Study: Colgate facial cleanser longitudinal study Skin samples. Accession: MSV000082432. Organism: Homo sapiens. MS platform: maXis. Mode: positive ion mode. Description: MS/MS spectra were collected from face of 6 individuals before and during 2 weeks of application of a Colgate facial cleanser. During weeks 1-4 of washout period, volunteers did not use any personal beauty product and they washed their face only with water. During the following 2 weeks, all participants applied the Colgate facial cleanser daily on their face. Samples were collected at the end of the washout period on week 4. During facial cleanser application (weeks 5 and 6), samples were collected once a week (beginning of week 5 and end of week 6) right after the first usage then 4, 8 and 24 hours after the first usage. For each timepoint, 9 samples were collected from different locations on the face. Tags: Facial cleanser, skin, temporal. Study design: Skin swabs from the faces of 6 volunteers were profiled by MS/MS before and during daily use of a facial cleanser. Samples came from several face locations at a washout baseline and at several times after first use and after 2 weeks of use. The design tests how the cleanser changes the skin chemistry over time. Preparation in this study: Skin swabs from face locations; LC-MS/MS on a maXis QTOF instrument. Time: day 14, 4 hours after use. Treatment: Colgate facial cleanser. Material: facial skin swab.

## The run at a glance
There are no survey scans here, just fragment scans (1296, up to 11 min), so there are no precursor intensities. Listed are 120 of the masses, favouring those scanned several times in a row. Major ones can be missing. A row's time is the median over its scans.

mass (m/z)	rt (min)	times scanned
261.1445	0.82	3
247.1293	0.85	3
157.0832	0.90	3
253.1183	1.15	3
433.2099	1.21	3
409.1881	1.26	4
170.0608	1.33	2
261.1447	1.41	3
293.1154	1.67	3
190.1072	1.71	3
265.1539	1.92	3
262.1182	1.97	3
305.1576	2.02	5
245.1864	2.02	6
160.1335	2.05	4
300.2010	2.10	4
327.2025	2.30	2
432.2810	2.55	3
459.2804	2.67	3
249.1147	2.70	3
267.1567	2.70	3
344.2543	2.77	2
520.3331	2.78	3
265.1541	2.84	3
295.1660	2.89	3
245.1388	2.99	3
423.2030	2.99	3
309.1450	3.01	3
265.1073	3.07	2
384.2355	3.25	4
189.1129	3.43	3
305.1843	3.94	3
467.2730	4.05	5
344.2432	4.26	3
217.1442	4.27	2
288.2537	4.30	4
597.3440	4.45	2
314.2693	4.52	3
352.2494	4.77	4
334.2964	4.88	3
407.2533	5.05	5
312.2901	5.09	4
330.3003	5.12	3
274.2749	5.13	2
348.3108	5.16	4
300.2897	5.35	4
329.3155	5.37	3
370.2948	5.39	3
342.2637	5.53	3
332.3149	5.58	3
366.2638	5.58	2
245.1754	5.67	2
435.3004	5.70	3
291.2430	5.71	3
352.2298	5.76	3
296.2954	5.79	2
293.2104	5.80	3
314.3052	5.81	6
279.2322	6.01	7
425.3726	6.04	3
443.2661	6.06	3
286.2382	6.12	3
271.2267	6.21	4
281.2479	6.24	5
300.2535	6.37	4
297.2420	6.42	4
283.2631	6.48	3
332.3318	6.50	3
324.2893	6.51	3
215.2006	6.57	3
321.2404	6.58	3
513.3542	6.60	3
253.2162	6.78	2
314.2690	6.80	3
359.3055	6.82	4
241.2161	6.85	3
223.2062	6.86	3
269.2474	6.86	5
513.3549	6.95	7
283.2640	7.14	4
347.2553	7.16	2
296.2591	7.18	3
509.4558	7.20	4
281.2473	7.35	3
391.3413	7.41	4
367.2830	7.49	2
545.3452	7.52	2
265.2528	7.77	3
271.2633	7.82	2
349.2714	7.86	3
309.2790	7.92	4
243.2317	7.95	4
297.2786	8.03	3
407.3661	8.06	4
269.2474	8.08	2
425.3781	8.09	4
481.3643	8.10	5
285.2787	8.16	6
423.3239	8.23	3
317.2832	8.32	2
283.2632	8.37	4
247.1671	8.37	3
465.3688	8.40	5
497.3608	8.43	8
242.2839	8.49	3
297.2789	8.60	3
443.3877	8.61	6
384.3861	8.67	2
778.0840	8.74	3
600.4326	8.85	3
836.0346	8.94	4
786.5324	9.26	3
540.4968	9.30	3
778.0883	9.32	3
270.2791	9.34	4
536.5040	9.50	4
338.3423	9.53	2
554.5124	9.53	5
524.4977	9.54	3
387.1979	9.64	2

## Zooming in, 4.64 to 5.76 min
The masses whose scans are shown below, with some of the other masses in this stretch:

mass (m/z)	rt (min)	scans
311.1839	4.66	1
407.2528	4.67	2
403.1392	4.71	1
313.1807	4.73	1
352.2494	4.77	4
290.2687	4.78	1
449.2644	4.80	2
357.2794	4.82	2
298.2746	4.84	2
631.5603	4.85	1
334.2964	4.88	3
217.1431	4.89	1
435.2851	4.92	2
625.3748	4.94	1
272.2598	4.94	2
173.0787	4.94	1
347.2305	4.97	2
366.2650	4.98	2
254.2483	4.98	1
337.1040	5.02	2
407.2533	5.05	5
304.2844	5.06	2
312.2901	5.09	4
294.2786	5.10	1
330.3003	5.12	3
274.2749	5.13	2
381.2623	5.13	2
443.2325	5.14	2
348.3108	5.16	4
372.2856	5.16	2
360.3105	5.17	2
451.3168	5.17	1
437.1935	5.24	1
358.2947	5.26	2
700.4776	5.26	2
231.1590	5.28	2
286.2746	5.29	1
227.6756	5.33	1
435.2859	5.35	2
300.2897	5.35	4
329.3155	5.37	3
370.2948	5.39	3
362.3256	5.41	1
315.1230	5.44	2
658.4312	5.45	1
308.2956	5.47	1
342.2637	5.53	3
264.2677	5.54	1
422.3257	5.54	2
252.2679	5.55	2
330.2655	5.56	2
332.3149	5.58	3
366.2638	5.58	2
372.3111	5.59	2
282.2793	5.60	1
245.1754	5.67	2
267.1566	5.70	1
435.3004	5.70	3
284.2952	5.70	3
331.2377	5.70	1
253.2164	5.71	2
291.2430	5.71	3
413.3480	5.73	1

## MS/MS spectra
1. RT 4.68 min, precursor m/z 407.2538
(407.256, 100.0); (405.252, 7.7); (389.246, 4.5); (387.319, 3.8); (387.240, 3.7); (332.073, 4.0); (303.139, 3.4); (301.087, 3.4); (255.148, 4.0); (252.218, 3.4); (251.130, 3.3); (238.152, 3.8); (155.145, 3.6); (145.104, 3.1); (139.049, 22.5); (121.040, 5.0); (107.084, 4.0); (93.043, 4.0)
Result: Mass differences fit H2O to 389.246.

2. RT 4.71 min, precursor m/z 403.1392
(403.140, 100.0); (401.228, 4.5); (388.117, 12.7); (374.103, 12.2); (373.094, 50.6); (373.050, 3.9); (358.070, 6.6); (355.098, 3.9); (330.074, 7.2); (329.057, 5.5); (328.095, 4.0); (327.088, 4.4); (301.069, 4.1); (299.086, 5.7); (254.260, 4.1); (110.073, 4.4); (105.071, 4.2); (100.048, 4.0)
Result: Likely formula C21H22O8 ([M+H]+, ion C21H23O8+). (p = 0.95). Class: Flavonoids.
Assigned peaks: 403.140 C21H23O8+ precursor | 373.094 C19H17O8+ (loss of C2H6) | 327.088 C18H15O6+ (loss of C3H8O2) | 301.069 C16H13O6+
Ranked candidates for C21H22O8 [M+H]+: Hexamethylquercetagetin, COc1ccc(-c2oc3cc(OC)c(OC)c(OC)c3c(=O)c2OC)cc1OC: 7% | COc1ccc(OC)c(-c2cc(=O)c3c(OC)c(OC)c(OC)c(OC)c3o2)c1: 4% | none of these: 89%

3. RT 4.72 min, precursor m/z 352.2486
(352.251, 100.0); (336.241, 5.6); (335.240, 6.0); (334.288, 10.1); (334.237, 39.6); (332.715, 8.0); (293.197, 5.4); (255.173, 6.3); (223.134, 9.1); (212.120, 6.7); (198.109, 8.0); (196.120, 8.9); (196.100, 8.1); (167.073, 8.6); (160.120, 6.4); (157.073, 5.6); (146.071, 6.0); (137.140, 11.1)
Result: Mass differences fit H2O to 334.237. Formula candidates: C20H34NO4+ 0.66. If right, neutral C20H33NO4, [M+H]+. Under C20H34NO4+: fragments: 334.237 C20H32NO3+, 255.173 C18H23O+, 223.134 C13H19O3+.

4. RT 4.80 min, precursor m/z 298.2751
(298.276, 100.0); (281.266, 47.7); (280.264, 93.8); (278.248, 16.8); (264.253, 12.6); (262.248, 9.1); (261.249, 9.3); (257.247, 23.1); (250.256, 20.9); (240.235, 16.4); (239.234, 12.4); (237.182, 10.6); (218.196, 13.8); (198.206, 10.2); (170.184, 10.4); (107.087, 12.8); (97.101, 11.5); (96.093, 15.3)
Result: Likely formula C18H35NO2 ([M+H]+, ion C18H36NO2+).

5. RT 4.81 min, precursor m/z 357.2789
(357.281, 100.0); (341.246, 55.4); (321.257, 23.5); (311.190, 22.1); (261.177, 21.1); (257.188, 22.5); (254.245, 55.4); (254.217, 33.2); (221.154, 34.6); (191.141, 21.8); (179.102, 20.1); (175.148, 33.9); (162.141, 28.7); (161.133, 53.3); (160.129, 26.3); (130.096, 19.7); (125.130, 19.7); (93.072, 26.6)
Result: Tentative composition C24H37O2+. Much of the strong signal is not assigned to this ion.

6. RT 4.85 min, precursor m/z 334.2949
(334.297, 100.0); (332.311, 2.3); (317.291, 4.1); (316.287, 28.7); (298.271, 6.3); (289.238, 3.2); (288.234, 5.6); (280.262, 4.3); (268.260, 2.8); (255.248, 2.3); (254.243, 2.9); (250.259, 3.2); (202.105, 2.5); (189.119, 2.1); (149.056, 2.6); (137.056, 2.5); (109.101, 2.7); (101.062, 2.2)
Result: Tentative composition C18H40NO4+.

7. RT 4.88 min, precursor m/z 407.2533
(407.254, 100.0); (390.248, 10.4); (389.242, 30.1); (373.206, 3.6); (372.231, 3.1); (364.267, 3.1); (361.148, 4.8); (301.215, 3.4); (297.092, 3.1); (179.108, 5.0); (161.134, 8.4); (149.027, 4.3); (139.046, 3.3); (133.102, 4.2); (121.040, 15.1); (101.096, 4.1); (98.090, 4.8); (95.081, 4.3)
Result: Mass differences fit H2O to 389.242. Formula candidates: C22H35N2O5+ 0.66. If right, neutral C22H34N2O5, [M+H]+. Under C22H35N2O5+: peaks explained: 389.242 C22H33N2O4+, 301.215 C20H29O2+, 133.102 C10H13+, 121.040 C6H5N2O+, 101.096 C6H13O+.

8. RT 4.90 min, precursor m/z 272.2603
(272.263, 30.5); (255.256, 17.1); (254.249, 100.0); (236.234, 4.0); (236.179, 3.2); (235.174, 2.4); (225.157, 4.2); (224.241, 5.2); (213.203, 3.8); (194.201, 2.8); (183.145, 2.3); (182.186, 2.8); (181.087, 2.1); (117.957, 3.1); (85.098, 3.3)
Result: The ion is C16H34NO2+. This scan alone may not settle the call. (p = 0.91).
Assigned peaks: 254.249 C16H32NO+ (loss of H2O)

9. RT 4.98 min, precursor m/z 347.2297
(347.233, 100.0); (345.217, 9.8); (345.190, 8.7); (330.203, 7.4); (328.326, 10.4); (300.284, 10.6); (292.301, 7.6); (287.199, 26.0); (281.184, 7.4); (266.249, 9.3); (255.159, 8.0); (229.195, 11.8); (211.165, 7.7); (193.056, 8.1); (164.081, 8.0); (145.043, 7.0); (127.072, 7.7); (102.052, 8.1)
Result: Tentative composition C20H31N2O3+. This scan alone may not settle the call.

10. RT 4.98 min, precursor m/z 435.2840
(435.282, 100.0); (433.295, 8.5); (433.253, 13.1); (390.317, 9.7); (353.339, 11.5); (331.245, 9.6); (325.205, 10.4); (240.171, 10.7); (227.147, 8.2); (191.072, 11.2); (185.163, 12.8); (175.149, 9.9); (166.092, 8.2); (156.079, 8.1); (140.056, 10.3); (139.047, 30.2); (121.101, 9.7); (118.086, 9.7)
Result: By mass alone: 121.101 C9H13+, 118.086 C5H12NO2+.

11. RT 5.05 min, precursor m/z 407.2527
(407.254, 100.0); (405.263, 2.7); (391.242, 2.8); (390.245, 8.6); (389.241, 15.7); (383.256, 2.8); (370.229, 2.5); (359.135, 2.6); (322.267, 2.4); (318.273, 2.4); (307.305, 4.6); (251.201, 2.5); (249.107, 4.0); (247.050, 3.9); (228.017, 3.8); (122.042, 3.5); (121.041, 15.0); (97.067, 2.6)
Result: Mass differences fit H2O to 389.241.

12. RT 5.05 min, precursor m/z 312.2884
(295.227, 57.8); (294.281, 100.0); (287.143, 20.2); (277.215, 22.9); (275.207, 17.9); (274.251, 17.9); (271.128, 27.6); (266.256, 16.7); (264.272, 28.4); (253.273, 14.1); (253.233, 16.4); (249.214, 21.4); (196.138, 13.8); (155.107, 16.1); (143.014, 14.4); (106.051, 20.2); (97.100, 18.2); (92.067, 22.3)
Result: By mass alone: 155.107 C9H15O2+, 97.100 C7H13+.

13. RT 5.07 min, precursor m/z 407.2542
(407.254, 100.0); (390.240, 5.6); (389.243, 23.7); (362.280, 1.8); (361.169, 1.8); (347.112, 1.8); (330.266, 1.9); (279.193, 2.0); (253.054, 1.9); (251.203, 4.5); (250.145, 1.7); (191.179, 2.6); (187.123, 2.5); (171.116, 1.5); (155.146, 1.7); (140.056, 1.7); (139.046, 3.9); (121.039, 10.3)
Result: Mass differences fit H2O to 389.243. Formula candidates: C22H35N2O5+ 0.65. If right, neutral C22H34N2O5, [M+H]+. Under C22H35N2O5+: fragment formulas: 389.243 C22H33N2O4+, 279.193 C17H27O3+, 250.145 C14H20NO3+, 191.179 C14H23+, 187.123 C12H15N2+, 171.116 C13H15+, 140.056 C3H10NO5+, 121.039 C6H5N2O+.

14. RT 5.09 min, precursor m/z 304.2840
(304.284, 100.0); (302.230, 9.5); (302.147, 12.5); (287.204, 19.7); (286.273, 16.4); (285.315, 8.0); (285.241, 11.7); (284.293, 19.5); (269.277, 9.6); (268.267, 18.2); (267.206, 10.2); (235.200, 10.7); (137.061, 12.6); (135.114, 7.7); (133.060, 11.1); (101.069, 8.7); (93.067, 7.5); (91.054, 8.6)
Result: Tentative composition C17H38NO3+.

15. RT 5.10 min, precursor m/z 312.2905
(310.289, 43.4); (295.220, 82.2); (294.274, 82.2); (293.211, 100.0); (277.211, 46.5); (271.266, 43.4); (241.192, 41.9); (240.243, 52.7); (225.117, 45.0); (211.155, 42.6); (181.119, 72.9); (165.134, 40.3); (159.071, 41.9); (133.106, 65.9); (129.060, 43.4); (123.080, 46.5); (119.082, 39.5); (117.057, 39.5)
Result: The ion is C19H38NO2+. This scan alone may not settle the call. Much of the strong signal is not assigned to this ion.

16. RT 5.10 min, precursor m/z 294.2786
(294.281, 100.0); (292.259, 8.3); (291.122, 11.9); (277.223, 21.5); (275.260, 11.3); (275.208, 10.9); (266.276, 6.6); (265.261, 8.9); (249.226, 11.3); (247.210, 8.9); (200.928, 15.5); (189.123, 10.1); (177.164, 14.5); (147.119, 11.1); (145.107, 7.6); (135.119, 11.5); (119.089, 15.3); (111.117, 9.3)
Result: Tentative composition C19H36NO+. This scan alone may not settle the call.

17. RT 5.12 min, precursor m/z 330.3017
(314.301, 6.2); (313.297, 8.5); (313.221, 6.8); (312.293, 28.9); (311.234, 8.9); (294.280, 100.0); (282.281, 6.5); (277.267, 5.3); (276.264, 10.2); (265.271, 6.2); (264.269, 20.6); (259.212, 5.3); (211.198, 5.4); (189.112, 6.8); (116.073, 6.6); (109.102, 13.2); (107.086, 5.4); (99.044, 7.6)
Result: Tentative composition C19H40NO3+. (p = 0.58).
Assigned peaks: 294.280 C19H36NO+ (loss of 2 H2O) | 264.269 C18H34N+ | 109.102 C8H13+ | 107.086 C8H11+ | 99.044 C5H7O2+

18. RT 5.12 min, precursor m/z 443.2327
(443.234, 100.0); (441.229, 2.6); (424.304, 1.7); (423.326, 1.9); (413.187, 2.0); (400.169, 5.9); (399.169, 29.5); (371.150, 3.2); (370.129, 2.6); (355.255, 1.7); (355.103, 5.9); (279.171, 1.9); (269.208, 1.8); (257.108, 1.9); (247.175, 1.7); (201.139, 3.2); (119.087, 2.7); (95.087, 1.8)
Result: The ion is C28H31N2O3+. (p = 1.00). Class: Benzopyrans.
Assigned peaks: 413.187 C26H25N2O3+ (loss of C2H6) | 399.169 C25H23N2O3+ (loss of C3H8) | 279.171 C15H23N2O3+ | 257.108 C18H13N2+ | 201.139 C13H17N2+

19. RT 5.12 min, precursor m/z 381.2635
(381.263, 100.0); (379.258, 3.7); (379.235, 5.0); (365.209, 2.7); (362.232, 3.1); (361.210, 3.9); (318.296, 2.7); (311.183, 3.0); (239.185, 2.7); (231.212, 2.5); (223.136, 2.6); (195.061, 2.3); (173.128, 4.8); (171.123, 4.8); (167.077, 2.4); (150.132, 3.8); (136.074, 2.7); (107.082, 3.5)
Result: Tentative composition C22H37O5+. This scan alone may not settle the call.

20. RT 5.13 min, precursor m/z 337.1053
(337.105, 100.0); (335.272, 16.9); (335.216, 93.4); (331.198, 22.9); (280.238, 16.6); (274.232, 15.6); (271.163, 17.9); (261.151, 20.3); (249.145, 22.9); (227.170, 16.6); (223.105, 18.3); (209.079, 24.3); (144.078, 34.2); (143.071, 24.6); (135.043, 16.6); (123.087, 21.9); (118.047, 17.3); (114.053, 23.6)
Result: Tentative composition C18H18NaO5+. Another ion of the same compound would help confirm this.

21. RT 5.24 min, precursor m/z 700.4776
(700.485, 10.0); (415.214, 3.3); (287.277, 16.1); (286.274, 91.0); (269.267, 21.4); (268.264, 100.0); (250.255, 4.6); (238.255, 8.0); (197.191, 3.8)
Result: Formula candidates: C38H70NO8S+ 0.12.

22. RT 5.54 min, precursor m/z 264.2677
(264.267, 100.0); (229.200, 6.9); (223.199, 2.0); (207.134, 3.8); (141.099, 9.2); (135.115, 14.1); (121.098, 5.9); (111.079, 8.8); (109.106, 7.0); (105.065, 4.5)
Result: Tentative composition C18H34N+. Another ion of the same compound would help confirm this.

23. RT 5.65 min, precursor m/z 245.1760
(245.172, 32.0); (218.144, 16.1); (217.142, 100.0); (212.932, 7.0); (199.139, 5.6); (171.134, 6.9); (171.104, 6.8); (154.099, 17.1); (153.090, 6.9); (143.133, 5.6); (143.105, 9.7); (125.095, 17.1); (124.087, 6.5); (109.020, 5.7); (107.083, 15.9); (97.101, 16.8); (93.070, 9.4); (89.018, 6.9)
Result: Likely formula C13H24O4 ([M+H]+, ion C13H25O4+). This scan alone may not settle the call. (p = 0.81).
Assigned peaks: 245.172 C13H25O4+ precursor | 217.142 C11H21O4+ (loss of C2H4) | 125.095 C8H13O+ | 97.101 C7H13+ | 93.070 C7H9+
Ranked candidates for C13H24O4 [M+H]+: Diethyl azelate, CCOC(=O)CCCCCCCC(=O)OCC: 10% | diethyl 2-hexylpropanedioate, CCCCCCC(C(=O)OCC)C(=O)OCC: 4% | none of these: 86%

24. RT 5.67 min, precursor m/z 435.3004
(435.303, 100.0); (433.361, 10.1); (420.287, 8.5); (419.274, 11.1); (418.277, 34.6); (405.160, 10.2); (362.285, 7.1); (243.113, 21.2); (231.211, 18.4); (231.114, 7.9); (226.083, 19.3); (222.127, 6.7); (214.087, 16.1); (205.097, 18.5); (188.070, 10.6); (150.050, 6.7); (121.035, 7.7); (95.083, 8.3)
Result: Tentative composition C28H39N2O2+.

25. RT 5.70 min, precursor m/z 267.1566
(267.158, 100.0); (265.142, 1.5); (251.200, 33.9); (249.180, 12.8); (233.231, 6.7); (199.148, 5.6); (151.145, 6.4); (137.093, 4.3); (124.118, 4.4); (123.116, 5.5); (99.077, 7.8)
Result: Elutes with scan 23, and the two masses fit one molecule, C13H24O4, as [M+H]+ there and [M+Na]+ here. From this scan alone: Tentative composition C15H23O4+. This scan alone may not settle the call.

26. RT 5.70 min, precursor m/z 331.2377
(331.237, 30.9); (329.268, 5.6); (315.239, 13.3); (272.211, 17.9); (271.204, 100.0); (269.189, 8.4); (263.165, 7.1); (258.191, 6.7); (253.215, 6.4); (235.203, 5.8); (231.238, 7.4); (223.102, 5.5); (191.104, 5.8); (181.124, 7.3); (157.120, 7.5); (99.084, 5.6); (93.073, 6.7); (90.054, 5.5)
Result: Tentative composition C20H31N2O2+. (p = 0.69).
Assigned peaks: 331.237 C20H31N2O2+ precursor | 271.204 C19H27O+ (loss of CH4N2O) | 269.189 C19H25O+ (loss of CH6N2O) | 253.215 C16H29O2+ (loss of C4H2N2) | 90.054 C3H8NO2+

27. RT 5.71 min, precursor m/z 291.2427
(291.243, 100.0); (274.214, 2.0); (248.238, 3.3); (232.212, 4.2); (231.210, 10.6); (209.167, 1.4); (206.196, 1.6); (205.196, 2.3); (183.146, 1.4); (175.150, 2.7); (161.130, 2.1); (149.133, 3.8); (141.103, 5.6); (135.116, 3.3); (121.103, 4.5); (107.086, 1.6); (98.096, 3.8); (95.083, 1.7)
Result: Likely formula C18H30N2O ([M+H]+, ion C18H31N2O+). (p = 0.82).
Assigned peaks: 291.243 C18H31N2O+ precursor | 274.214 C18H28NO+ (loss of NH3) | 248.238 C17H30N+ (loss of HNCO) | 231.210 C17H27+ (loss of CH4N2O) | 205.196 C15H25+ (loss of C3H6N2O) | 149.133 C11H17+ | 141.103 C7H13N2O+ | 135.116 C10H15+ | 107.086 C8H11+ | 98.096 C6H12N+

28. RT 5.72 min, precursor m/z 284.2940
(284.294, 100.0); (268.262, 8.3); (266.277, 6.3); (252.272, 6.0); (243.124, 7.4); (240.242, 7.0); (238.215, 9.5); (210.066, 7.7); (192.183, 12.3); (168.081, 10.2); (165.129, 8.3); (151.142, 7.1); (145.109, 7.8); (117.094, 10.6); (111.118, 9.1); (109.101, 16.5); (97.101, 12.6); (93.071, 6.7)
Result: Likely formula C18H37NO ([M+H]+, ion C18H38NO+).

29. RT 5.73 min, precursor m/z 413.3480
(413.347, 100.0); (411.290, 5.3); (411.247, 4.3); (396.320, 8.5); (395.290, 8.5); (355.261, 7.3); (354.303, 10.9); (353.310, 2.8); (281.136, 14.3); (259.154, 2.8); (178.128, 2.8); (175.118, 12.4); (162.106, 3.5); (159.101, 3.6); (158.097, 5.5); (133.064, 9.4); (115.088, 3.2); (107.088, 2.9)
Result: Tentative composition C22H45N4O3+.

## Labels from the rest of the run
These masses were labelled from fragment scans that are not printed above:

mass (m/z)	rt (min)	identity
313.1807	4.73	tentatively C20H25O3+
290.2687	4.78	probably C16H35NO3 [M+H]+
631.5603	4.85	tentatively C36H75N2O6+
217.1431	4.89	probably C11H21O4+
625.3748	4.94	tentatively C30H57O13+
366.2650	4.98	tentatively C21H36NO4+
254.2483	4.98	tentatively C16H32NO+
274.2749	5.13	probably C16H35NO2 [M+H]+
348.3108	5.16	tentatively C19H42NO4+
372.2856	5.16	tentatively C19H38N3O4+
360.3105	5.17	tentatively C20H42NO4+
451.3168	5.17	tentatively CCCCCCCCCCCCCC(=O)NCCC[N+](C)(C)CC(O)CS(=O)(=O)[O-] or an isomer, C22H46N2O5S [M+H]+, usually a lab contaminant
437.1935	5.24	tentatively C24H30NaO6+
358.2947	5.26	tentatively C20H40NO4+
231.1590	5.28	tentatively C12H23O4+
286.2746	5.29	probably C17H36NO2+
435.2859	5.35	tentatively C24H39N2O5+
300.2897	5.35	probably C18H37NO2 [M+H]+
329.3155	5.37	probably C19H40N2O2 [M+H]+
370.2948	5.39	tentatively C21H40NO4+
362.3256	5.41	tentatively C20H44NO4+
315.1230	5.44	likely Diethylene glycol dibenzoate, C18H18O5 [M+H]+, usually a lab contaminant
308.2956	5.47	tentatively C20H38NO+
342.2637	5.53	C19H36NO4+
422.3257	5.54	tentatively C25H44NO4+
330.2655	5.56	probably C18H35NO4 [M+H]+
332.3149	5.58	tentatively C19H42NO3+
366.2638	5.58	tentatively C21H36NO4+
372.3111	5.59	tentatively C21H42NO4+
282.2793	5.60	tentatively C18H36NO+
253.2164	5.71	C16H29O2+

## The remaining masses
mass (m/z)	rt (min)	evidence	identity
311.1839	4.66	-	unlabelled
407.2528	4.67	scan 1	unlabelled
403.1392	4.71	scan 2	probably C21H22O8 [M+H]+
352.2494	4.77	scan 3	unlabelled
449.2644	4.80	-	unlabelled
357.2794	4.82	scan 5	tentatively C24H37O2+ (the spectrum may be mixed)
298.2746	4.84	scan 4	probably C18H35NO2 [M+H]+
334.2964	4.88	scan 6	tentatively C18H40NO4+
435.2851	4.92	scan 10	unlabelled
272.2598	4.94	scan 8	probably C16H34NO2+
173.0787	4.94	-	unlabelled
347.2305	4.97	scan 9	tentatively C20H31N2O3+
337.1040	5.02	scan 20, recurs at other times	tentatively C18H18NaO5+ (perhaps background, or a peak's tail)
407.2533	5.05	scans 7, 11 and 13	unlabelled
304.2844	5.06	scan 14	tentatively C17H38NO3+
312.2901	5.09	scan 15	probably C19H38NO2+ (the spectrum may be mixed)
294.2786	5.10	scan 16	tentatively C19H36NO+
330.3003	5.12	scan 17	tentatively C19H40NO3+
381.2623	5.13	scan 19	tentatively C22H37O5+
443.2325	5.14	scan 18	C28H31N2O3+
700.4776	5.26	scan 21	unlabelled
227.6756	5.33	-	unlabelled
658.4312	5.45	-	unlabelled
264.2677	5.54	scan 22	tentatively C18H34N+
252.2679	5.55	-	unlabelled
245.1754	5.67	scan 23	probably C13H24O4 [M+H]+
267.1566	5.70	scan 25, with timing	tentatively C15H23O4+, though it may just be [M+Na]+ of the molecule that gives 245.1754 (C13H24O4)
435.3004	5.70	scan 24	tentatively C28H39N2O2+
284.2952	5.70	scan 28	probably C18H37NO [M+H]+
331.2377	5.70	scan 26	tentatively C20H31N2O2+
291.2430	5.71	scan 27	probably C18H30N2O [M+H]+
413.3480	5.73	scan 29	tentatively C22H45N4O3+